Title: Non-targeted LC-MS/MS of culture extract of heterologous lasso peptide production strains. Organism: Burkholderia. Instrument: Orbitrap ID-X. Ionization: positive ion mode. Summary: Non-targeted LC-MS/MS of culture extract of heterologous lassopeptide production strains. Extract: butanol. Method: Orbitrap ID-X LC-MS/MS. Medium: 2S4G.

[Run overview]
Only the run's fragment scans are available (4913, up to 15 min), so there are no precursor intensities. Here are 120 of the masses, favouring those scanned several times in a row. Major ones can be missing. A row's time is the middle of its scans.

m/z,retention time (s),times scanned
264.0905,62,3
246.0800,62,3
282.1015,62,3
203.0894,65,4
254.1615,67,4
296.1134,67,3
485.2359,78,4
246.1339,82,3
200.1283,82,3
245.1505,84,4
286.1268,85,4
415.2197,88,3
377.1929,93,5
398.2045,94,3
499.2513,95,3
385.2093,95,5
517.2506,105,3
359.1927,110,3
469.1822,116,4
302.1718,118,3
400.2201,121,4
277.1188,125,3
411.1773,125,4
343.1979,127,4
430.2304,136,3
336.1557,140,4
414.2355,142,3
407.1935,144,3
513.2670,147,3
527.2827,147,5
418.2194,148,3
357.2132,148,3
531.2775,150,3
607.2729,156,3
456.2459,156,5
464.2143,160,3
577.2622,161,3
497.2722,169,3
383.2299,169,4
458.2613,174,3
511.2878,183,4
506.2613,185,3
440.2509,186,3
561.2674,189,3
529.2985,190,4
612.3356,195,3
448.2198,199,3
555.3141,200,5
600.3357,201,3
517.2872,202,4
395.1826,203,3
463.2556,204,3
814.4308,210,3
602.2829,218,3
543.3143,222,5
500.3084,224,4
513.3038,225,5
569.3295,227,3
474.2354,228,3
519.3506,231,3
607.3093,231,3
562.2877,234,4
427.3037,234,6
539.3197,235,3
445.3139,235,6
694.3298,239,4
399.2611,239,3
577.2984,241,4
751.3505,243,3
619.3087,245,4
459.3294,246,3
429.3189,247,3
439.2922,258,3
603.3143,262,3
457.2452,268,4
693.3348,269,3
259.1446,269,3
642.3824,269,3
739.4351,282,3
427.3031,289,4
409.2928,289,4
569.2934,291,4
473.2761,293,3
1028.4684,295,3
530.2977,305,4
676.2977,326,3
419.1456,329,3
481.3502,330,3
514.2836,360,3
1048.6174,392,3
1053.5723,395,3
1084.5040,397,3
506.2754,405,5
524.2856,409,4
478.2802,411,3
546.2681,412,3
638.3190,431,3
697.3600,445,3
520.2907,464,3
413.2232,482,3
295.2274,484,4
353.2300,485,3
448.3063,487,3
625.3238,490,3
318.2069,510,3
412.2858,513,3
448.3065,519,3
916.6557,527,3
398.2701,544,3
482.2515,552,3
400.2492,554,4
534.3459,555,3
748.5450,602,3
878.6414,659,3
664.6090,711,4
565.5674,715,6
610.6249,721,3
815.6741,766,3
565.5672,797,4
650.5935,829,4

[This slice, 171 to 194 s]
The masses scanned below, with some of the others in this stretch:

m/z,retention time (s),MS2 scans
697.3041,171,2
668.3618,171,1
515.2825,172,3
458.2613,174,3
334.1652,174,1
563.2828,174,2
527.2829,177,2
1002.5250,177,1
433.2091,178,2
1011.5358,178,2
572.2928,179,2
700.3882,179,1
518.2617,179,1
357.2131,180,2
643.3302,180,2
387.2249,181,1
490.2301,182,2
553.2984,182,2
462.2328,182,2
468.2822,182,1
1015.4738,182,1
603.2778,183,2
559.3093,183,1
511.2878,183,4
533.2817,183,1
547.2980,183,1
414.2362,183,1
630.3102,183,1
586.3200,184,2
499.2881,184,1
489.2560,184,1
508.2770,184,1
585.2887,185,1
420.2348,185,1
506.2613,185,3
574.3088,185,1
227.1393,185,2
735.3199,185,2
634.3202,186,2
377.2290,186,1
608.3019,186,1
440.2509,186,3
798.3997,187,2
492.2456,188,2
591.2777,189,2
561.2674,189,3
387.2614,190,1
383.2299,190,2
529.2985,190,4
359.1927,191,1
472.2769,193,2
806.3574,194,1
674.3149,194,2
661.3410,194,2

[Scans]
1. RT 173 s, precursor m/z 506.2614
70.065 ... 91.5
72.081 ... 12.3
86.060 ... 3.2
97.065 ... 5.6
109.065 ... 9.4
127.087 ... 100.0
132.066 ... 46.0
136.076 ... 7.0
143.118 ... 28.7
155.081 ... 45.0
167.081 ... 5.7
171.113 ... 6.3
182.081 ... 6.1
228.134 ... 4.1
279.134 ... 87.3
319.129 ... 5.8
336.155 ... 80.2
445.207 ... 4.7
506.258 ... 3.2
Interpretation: Ion C24H36N5O7+, likely [M+H]+ of C24H35N5O7; structure open. (p = 1.00). Class: Polypeptides.
Peaks: m/z 506.258 precursor | m/z 445.207 C22H29N4O6+ | m/z 336.155 C16H22N3O5+ | m/z 319.129 C16H19N2O5+ | m/z 279.134 C14H19N2O4+ | m/z 228.134 C10H18N3O3+ | m/z 182.081 C9H12NO3+ | m/z 171.113 C8H15N2O2+ | m/z 167.081 C8H11N2O2+ | m/z 155.081 C7H11N2O2+ | m/z 143.118 C7H15N2O+ | m/z 136.076 C8H10NO+ | m/z 132.066 C5H10NO3+ | m/z 127.087 C6H11N2O+ | m/z 109.065 C7H9O+ | m/z 97.065 C6H9O+ | m/z 72.081 C4H10N+ | m/z 70.065 C4H8N+

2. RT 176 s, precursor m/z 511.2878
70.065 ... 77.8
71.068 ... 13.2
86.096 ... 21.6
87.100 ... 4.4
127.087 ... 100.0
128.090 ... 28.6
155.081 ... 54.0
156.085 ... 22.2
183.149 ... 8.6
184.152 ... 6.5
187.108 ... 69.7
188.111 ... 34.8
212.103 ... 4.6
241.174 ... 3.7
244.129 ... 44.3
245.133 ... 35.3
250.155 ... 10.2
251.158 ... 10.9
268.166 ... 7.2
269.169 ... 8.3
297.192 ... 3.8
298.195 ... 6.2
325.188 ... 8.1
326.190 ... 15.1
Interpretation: Tentative composition C23H39N6O7+. (p = 0.58).
Peaks: m/z 325.188 C15H25N4O4+ | m/z 268.166 C13H22N3O3+ | m/z 250.155 C13H20N3O2+ | m/z 245.133 C19H17+ | m/z 244.129 C10H18N3O4+ | m/z 212.103 C9H14N3O3+ | m/z 187.108 C8H15N2O3+ | m/z 183.149 C10H19N2O+ | m/z 155.081 C7H11N2O2+ | m/z 127.087 C6H11N2O+ | m/z 86.096 C5H12N+ | m/z 70.065 C4H8N+
Possible structures for C23H38N6O7 [M+H]+ (probability): 10% CC(C)CC(NC(=O)C1CCCN1C(=O)CN)C(=O)NCC(=O)N1CCCC1C(=O)NC(C)C(=O)O (in silico) | 90% none of these

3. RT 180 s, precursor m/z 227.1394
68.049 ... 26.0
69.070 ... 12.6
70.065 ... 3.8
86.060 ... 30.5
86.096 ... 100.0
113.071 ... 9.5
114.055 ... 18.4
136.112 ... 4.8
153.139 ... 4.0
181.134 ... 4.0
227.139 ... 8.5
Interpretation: Ion C11H19N2O3+, likely [M+H]+ of C11H18N2O3; structure open. (p = 0.90). Class: Carboxylic acids and derivatives.
Peaks: m/z 227.139 precursor | m/z 181.134 C10H17N2O+ | m/z 136.112 C9H14N+ | m/z 114.055 C5H8NO2+ | m/z 113.071 C5H9N2O+ | m/z 86.096 C5H12N+ | m/z 86.060 C4H8NO+ | m/z 69.070 C5H9+ | m/z 68.049 C4H6N+
Possible structures for C11H18N2O3 [M+H]+ (probability): 5% CC(C)CC1NC(=O)C2C(O)CCN2C1=O | 5% CCC(C)C1NC(=O)C2C(O)CCN2C1=O | 5% CC(C)CC1N=C(O)C2CCC(O)N2C1=O | 4% Staphyloamide A, CCC(C)C1NC(=O)C2(O)CCCN2C1=O | 81% none of these

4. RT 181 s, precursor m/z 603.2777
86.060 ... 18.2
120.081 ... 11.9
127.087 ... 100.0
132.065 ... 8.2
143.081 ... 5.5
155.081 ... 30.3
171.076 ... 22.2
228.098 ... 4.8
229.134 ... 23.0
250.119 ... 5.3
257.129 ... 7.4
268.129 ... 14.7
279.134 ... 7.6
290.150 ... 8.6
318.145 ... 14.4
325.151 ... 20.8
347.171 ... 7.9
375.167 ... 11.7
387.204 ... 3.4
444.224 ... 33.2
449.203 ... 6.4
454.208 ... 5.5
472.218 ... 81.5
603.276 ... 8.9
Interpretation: Ion C28H39N6O9+, likely [M+H]+ of C28H38N6O9; structure open. (p = 0.99).
Peaks: m/z 603.276 precursor | m/z 472.218 C23H30N5O6+ | m/z 449.203 C21H29N4O7+ | m/z 318.145 C16H20N3O4+ | m/z 290.150 C15H20N3O3+ | m/z 268.129 C12H18N3O4+ | m/z 257.129 C15H17N2O2+ | m/z 250.119 C12H16N3O3+ | m/z 229.134 C14H17N2O+ | m/z 228.098 C9H14N3O4+ | m/z 171.076 C7H11N2O3+ | m/z 155.081 C7H11N2O2+ | m/z 143.081 C6H11N2O2+ | m/z 132.065 C5H10NO3+ | m/z 127.087 C6H11N2O+ | m/z 120.081 C8H10N+ | m/z 86.060 C4H8NO+
Possible structures for C28H38N6O9 [M+H]+ (probability): 17% NCC(=O)N1CCCC1C(=O)N1CC(O)CC1C(=O)NCC(=O)NC(Cc1ccccc1)C(=O)N1CC(O)CC1C(=O)O (in silico) | 3% NCC(=O)N1CCCC1C(=O)NC(Cc1ccc(O)cc1)C(=O)NCC(=O)N1CCCC1C(=O)N1CC(O)CC1C(=O)O | 80% none of these

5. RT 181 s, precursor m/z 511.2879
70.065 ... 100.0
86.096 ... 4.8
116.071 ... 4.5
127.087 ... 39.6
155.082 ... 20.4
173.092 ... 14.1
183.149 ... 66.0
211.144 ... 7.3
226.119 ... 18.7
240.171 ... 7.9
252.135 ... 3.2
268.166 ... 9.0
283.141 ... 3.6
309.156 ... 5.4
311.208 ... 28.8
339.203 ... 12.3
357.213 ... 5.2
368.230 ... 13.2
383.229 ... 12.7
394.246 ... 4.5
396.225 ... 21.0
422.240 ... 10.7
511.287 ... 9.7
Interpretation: Ion C23H39N6O7+, likely [M+H]+ of C23H38N6O7; structure open. (p = 0.99). Class: Polypeptides.
Peaks: m/z 511.287 precursor | m/z 422.240 C20H32N5O5+ | m/z 396.225 C18H30N5O5+ | m/z 394.246 C19H32N5O4+ | m/z 383.229 C18H31N4O5+ | m/z 368.230 C17H30N5O4+ | m/z 357.213 C16H29N4O5+ | m/z 339.203 C16H27N4O4+ | m/z 311.208 C15H27N4O3+ | m/z 309.156 C14H21N4O4+ | m/z 268.166 C13H22N3O3+ | m/z 240.171 C12H22N3O2+ | m/z 226.119 C10H16N3O3+ | m/z 211.144 C11H19N2O2+ | m/z 183.149 C10H19N2O+ | m/z 173.092 C7H13N2O3+ | m/z 155.082 C7H11N2O2+ | m/z 127.087 C6H11N2O+ | m/z 116.071 C5H10NO2+ | m/z 86.096 C5H12N+ | m/z 70.065 C4H8N+

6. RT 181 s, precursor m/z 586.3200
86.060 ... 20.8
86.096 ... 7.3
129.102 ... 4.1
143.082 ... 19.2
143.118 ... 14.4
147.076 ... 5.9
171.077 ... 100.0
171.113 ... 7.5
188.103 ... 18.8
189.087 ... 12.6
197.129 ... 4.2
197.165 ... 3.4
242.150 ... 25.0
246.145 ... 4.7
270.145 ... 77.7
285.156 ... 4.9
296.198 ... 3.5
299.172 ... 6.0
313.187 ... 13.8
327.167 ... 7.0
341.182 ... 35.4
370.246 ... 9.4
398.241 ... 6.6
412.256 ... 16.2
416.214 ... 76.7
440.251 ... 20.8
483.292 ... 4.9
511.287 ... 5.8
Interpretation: Ion C25H44N7O9+, likely [M+H]+ of C25H43N7O9; structure open. (p = 0.97).
Peaks: m/z 511.287 C23H39N6O7+ | m/z 483.292 C22H39N6O6+ | m/z 440.251 C20H34N5O6+ | m/z 416.214 C17H30N5O7+ | m/z 412.256 C19H34N5O5+ | m/z 398.241 C18H32N5O5+ | m/z 370.246 C17H32N5O4+ | m/z 327.167 C14H23N4O5+ | m/z 313.187 C14H25N4O4+ | m/z 299.172 C13H23N4O4+ | m/z 285.156 C12H21N4O4+ | m/z 246.145 C10H20N3O4+ | m/z 242.150 C11H20N3O3+ | m/z 197.129 C10H17N2O2+ | m/z 189.087 C7H13N2O4+ | m/z 188.103 C7H14N3O3+ | m/z 171.113 C8H15N2O2+ | m/z 171.077 C7H11N2O3+ | m/z 147.076 C5H11N2O3+ | m/z 143.118 C7H15N2O+ | m/z 143.082 C6H11N2O2+ | m/z 129.102 C6H13N2O+ | m/z 86.096 C5H12N+ | m/z 86.060 C4H8NO+

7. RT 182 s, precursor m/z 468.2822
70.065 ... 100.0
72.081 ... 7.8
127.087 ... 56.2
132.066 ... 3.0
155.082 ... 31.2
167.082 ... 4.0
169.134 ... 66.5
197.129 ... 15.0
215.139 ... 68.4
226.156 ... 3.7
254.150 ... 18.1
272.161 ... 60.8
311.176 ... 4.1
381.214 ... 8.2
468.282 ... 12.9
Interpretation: Ion C22H38N5O6+, likely [M+H]+ of C22H37N5O6; structure open. (p = 0.95).
Peaks: m/z 468.282 precursor | m/z 381.214 C18H29N4O5+ | m/z 311.176 C19H23N2O2+ | m/z 272.161 C12H22N3O4+ | m/z 254.150 C12H20N3O3+ | m/z 215.139 C10H19N2O3+ | m/z 197.129 C10H17N2O2+ | m/z 169.134 C9H17N2O+ | m/z 155.082 C7H11N2O2+ | m/z 127.087 C6H11N2O+ | m/z 72.081 C4H10N+ | m/z 70.065 C4H8N+
Possible structures for C22H37N5O6 [M+H]+ (probability): 22% CC(C)C(NC(=O)C1CCCN1C(=O)CNC(=O)C(NC(=O)C1CCCN1)C(C)C)C(=O)O (in silico) | 78% none of these

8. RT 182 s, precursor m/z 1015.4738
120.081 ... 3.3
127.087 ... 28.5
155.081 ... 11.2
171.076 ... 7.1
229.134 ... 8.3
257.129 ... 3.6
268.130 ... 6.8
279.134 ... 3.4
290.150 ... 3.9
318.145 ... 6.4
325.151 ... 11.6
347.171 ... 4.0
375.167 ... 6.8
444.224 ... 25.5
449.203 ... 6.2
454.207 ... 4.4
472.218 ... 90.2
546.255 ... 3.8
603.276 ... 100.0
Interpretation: By mass alone: 171.076 C7H11N2O3+, 155.081 C7H11N2O2+, 127.087 C6H11N2O+. Formula: undetermined. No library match.

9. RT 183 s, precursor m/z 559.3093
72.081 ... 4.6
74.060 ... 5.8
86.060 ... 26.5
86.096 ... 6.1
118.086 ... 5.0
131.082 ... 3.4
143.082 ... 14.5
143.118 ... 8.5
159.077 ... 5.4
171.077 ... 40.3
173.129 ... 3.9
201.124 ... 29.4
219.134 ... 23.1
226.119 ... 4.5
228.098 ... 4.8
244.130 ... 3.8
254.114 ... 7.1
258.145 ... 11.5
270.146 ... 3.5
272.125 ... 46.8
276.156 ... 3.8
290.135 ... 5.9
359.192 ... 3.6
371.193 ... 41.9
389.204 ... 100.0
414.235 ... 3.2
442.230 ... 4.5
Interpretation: Ion C24H43N6O9+, likely [M+H]+ of C24H42N6O9; structure open. (p = 0.99).
Peaks: m/z 442.230 C19H32N5O7+ | m/z 389.204 C16H29N4O7+ | m/z 371.193 C16H27N4O6+ | m/z 290.135 C11H20N3O6+ | m/z 272.125 C11H18N3O5+ | m/z 258.145 C11H20N3O4+ | m/z 254.114 C11H16N3O4+ | m/z 228.098 C9H14N3O4+ | m/z 226.119 C10H16N3O3+ | m/z 219.134 C9H19N2O4+ | m/z 201.124 C9H17N2O3+ | m/z 171.077 C7H11N2O3+ | m/z 159.077 C6H11N2O3+ | m/z 143.118 C7H15N2O+ | m/z 143.082 C6H11N2O2+ | m/z 118.086 C5H12NO2+ | m/z 86.096 C5H12N+ | m/z 86.060 C4H8NO+ | m/z 74.060 C3H8NO+ | m/z 72.081 C4H10N+

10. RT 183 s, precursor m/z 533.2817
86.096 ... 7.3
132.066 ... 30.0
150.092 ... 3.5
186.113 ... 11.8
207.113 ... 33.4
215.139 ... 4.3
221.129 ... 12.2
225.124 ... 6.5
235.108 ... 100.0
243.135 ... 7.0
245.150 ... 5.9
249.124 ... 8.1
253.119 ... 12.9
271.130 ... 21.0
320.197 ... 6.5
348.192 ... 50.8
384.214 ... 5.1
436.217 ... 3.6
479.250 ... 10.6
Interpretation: Precursor loses 3 H2O to 479.250. By mass alone: 132.066 C5H10NO3+, 86.096 C5H12N+. Ranked ion formulas (unconfirmed): C23H41N4O10+, score 0.28. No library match.

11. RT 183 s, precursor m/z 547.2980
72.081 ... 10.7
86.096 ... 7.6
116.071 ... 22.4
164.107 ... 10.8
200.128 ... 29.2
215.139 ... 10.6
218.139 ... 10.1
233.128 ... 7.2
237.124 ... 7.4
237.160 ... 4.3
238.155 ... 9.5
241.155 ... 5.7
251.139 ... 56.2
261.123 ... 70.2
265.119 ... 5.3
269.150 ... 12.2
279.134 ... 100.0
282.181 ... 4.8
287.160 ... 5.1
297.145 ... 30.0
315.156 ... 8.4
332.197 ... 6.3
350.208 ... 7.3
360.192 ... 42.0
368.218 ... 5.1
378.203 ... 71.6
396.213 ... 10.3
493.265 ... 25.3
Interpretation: Precursor loses 3 H2O to 493.265. By mass alone: 164.107 C10H14NO+, 116.071 C5H10NO2+, 86.096 C5H12N+, 72.081 C4H10N+. Ranked ion formulas (unconfirmed): C24H43N4O10+, score 0.28. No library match.

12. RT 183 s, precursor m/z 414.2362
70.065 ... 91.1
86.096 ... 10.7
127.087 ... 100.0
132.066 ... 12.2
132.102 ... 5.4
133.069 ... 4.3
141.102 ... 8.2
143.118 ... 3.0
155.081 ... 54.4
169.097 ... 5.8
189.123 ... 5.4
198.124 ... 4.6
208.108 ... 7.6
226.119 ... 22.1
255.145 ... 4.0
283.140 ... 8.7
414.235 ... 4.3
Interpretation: Ion C18H32N5O6+, likely [M+H]+ of C18H31N5O6; structure open. (p = 0.92).
Peaks: m/z 414.235 precursor | m/z 283.140 C12H19N4O4+ | m/z 226.119 C10H16N3O3+ | m/z 208.108 C10H14N3O2+ | m/z 198.124 C9H16N3O2+ | m/z 189.123 C8H17N2O3+ | m/z 169.097 C8H13N2O2+ | m/z 155.081 C7H11N2O2+ | m/z 141.102 C7H13N2O+ | m/z 132.102 C6H14NO2+ | m/z 132.066 C5H10NO3+ | m/z 127.087 C6H11N2O+ | m/z 86.096 C5H12N+ | m/z 70.065 C4H8N+

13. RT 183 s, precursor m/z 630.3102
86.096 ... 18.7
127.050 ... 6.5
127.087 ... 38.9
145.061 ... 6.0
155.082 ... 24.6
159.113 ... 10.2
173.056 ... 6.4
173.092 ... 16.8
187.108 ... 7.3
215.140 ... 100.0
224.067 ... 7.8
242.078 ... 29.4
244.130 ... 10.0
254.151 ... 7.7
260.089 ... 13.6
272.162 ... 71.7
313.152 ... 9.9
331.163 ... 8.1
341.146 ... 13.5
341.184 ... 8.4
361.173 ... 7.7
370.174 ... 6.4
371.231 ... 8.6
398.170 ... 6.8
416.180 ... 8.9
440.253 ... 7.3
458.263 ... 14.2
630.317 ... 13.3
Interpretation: Ion C26H44N7O11+, likely [M+H]+ of C26H43N7O11; structure open. (p = 0.94). Class: Polypeptides.
Peaks: m/z 630.317 precursor | m/z 341.146 C14H21N4O6+ | m/z 272.162 C13H18N7+ | m/z 254.151 C12H20N3O3+ | m/z 215.140 C10H19N2O3+ | m/z 187.108 C8H15N2O3+ | m/z 173.092 C7H13N2O3+ | m/z 173.056 C6H9N2O4+ | m/z 159.113 C7H15N2O2+ | m/z 155.082 C7H11N2O2+ | m/z 145.061 C5H9N2O3+ | m/z 127.087 C6H11N2O+ | m/z 127.050 C5H7N2O2+ | m/z 86.096 C5H12N+

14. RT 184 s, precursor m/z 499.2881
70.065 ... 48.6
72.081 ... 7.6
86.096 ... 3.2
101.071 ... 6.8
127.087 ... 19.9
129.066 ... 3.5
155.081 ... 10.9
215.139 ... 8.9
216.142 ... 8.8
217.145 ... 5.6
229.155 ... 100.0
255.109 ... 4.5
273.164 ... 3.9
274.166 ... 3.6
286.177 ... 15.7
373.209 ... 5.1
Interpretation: Ion C22H39N6O7+, likely [M+H]+ of C22H38N6O7; structure open. (p = 0.76).
Peaks: m/z 373.209 C16H29N4O6+ | m/z 286.177 C13H24N3O4+ | m/z 255.109 C10H15N4O4+ | m/z 229.155 C11H21N2O3+ | m/z 217.145 C12H17N4+ | m/z 215.139 C10H19N2O3+ | m/z 155.081 C7H11N2O2+ | m/z 127.087 C6H11N2O+ | m/z 101.071 C4H9N2O+ | m/z 72.081 C4H10N+ | m/z 70.065 C4H8N+

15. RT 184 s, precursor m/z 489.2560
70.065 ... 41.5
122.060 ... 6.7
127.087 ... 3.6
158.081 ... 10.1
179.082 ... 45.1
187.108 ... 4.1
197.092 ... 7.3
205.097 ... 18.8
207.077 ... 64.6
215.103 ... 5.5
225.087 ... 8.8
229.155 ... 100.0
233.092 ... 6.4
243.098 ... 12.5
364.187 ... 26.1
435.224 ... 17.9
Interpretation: Ion C21H37N4O9+, likely [M+H]+ of C21H36N4O9; structure open. A better scan would help confirm this. (p = 0.85).
Peaks: m/z 435.224 C21H31N4O6+ | m/z 364.187 C18H26N3O5+ | m/z 243.098 C10H15N2O5+ | m/z 233.092 C12H13N2O3+ | m/z 229.155 C11H21N2O3+ | m/z 225.087 C10H13N2O4+ | m/z 215.103 C9H15N2O4+ | m/z 207.077 C10H11N2O3+ | m/z 205.097 C11H13N2O2+ | m/z 197.092 C9H13N2O3+ | m/z 187.108 C8H15N2O3+ | m/z 179.082 C9H11N2O2+ | m/z 158.081 C7H12NO3+ | m/z 122.060 C7H8NO+ | m/z 70.065 C4H8N+

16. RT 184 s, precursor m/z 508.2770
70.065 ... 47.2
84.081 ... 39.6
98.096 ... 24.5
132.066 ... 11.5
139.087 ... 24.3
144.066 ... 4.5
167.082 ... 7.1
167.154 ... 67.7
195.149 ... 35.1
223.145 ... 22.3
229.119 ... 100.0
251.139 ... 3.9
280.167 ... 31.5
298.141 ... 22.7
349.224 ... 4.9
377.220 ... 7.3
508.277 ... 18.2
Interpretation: Ion C24H38N5O7+, likely [M+H]+ of C24H37N5O7; structure open. (p = 0.95).
Peaks: m/z 508.277 precursor | m/z 349.224 C18H29N4O3+ | m/z 298.141 C13H20N3O5+ | m/z 280.167 C14H22N3O3+ | m/z 229.119 C10H17N2O4+ | m/z 223.145 C12H19N2O2+ | m/z 195.149 C11H19N2O+ | m/z 167.154 C10H19N2+ | m/z 167.082 C8H11N2O2+ | m/z 144.066 C6H10NO3+ | m/z 139.087 C7H11N2O+ | m/z 132.066 C5H10NO3+ | m/z 98.096 C6H12N+ | m/z 84.081 C5H10N+ | m/z 70.065 C4H8N+

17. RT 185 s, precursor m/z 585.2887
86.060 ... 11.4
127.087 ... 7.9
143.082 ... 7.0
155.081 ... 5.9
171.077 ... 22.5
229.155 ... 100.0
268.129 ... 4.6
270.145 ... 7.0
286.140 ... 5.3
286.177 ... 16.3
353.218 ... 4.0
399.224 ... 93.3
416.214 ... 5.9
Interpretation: Ion C25H41N6O10+, likely [M+H]+ of C25H40N6O10; structure open. (p = 0.76).
Peaks: m/z 416.214 C17H30N5O7+ | m/z 286.177 C13H24N3O4+ | m/z 286.140 C12H20N3O5+ | m/z 270.145 C12H20N3O4+ | m/z 268.129 C12H18N3O4+ | m/z 229.155 C11H21N2O3+ | m/z 171.077 C7H11N2O3+ | m/z 155.081 C7H11N2O2+ | m/z 143.082 C6H11N2O2+ | m/z 127.087 C6H11N2O+ | m/z 86.060 C4H8NO+

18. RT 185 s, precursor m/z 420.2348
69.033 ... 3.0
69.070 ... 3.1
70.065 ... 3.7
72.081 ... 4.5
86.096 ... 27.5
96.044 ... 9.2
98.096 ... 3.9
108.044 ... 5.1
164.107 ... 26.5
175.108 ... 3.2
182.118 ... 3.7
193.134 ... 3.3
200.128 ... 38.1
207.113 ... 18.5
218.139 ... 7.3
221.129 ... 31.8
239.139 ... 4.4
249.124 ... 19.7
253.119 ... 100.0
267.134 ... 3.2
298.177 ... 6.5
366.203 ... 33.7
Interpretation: Precursor loses 3 H2O to 366.203. By mass alone: 164.107 C10H14NO+, 108.044 C6H6NO+, 96.044 C5H6NO+, 86.096 C5H12N+. Commonly read as 86.096 (leucine or isoleucine immonium), though other structures fit. Formula: undetermined. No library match.

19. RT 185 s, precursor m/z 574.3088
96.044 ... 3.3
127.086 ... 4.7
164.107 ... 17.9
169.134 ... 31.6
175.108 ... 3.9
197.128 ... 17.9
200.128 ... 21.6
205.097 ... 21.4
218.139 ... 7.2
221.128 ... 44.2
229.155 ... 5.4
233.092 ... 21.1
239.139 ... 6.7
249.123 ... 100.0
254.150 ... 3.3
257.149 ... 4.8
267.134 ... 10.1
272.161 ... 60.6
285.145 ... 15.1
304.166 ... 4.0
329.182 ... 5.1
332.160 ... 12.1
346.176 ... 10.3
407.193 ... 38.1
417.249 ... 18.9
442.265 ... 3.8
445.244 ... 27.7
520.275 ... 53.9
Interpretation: Precursor loses 3 H2O to 520.275. By mass alone: 169.134 C9H17N2O+, 164.107 C10H14NO+. Ranked ion formulas (unconfirmed): C25H44N5O10+, score 0.37. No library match.

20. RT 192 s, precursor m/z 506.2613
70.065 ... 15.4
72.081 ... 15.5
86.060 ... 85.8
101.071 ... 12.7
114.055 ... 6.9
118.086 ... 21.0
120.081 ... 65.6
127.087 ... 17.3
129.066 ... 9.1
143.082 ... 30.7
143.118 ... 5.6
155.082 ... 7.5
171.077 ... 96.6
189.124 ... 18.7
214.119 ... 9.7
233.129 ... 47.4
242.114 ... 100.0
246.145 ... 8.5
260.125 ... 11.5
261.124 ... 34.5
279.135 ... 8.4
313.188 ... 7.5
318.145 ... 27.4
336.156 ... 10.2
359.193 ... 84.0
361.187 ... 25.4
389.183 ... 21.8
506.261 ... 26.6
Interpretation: Ion C24H36N5O7+, likely [M+H]+ of C24H35N5O7; structure open. (p = 0.99).
Peaks: m/z 506.261 precursor | m/z 389.183 C19H25N4O5+ | m/z 361.187 C18H25N4O4+ | m/z 359.193 C15H27N4O6+ | m/z 336.156 C16H22N3O5+ | m/z 318.145 C16H20N3O4+ | m/z 313.188 C14H25N4O4+ | m/z 279.135 C14H19N2O4+ | m/z 261.124 C14H17N2O3+ | m/z 260.125 C10H18N3O5+ | m/z 246.145 C10H20N3O4+ | m/z 242.114 C10H16N3O4+ | m/z 233.129 C13H17N2O2+ | m/z 214.119 C9H16N3O3+ | m/z 189.124 C8H17N2O3+ | m/z 171.077 C7H11N2O3+ | m/z 155.082 C7H11N2O2+ | m/z 143.118 C7H15N2O+ | m/z 143.082 C6H11N2O2+ | m/z 129.066 C5H9N2O2+ | m/z 127.087 C6H11N2O+ | m/z 120.081 C8H10N+ | m/z 118.086 C5H12NO2+ | m/z 114.055 C5H8NO2+ | m/z 101.071 C4H9N2O+ | m/z 86.060 C4H8NO+ | m/z 72.081 C4H10N+ | m/z 70.065 C4H8N+
Possible structures for C24H35N5O7 [M+H]+ (probability): 22% CC(NC(=O)CNC(=O)C1CC(O)CN1C(=O)C(N)Cc1ccccc1)C(=O)NC(C(=O)O)C(C)C (in silico) | 78% none of these

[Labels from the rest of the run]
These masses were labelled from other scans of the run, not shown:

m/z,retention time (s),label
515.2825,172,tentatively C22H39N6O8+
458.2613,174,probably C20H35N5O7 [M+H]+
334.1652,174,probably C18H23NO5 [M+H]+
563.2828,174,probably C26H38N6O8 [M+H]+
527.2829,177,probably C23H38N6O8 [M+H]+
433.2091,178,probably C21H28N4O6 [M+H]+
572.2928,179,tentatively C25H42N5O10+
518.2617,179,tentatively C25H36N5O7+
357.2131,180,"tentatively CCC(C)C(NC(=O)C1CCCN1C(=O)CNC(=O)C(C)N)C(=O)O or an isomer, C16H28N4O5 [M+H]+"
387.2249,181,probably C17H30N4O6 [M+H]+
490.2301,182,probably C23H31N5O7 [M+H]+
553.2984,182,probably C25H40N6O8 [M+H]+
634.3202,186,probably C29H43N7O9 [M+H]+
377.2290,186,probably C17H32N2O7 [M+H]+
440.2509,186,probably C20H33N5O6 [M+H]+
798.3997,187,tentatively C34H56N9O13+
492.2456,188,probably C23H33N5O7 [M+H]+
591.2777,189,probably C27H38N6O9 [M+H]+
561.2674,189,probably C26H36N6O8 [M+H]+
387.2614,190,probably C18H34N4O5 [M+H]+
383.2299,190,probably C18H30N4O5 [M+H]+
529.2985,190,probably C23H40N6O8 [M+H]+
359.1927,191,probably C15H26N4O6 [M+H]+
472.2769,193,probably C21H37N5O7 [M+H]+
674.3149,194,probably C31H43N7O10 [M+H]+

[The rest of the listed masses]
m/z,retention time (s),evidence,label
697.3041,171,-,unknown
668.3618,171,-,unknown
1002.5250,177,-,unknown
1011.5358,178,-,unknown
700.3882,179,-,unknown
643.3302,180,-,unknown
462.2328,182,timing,probably [M+Na]+ of the molecule that gives 440.2509 (C20H33N5O6)
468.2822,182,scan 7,probably C22H37N5O6 [M+H]+
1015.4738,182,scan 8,unknown
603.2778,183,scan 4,probably C28H38N6O9 [M+H]+
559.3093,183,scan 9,probably C24H42N6O9 [M+H]+
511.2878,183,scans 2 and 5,probably C23H38N6O7 [M+H]+
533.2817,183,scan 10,unknown
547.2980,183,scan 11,unknown
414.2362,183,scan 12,probably C18H31N5O6 [M+H]+
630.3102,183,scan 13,probably C26H43N7O11 [M+H]+
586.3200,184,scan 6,probably C25H43N7O9 [M+H]+
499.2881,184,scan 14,probably C22H38N6O7 [M+H]+
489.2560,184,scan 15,probably C21H36N4O9 [M+H]+
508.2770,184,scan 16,probably C24H37N5O7 [M+H]+
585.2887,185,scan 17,probably C25H40N6O10 [M+H]+
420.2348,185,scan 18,unknown
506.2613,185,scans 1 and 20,probably C24H35N5O7 [M+H]+
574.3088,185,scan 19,unknown
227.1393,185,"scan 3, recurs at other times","probably C11H18N2O3 [M+H]+ (perhaps background, or a peak's tail)"
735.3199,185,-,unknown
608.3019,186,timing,probably [M+Na]+ of the molecule that gives 586.3200 (C25H43N7O9)
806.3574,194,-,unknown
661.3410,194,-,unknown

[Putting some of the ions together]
- At 184 s, 2 masses probably come from one molecule, C25H43N7O9: 586.3200 [M+H]+ and 608.3019 [M+Na]+.
- At 186 s, 2 masses probably come from one molecule, C20H33N5O6: 440.2509 [M+H]+ and 462.2328 [M+Na]+.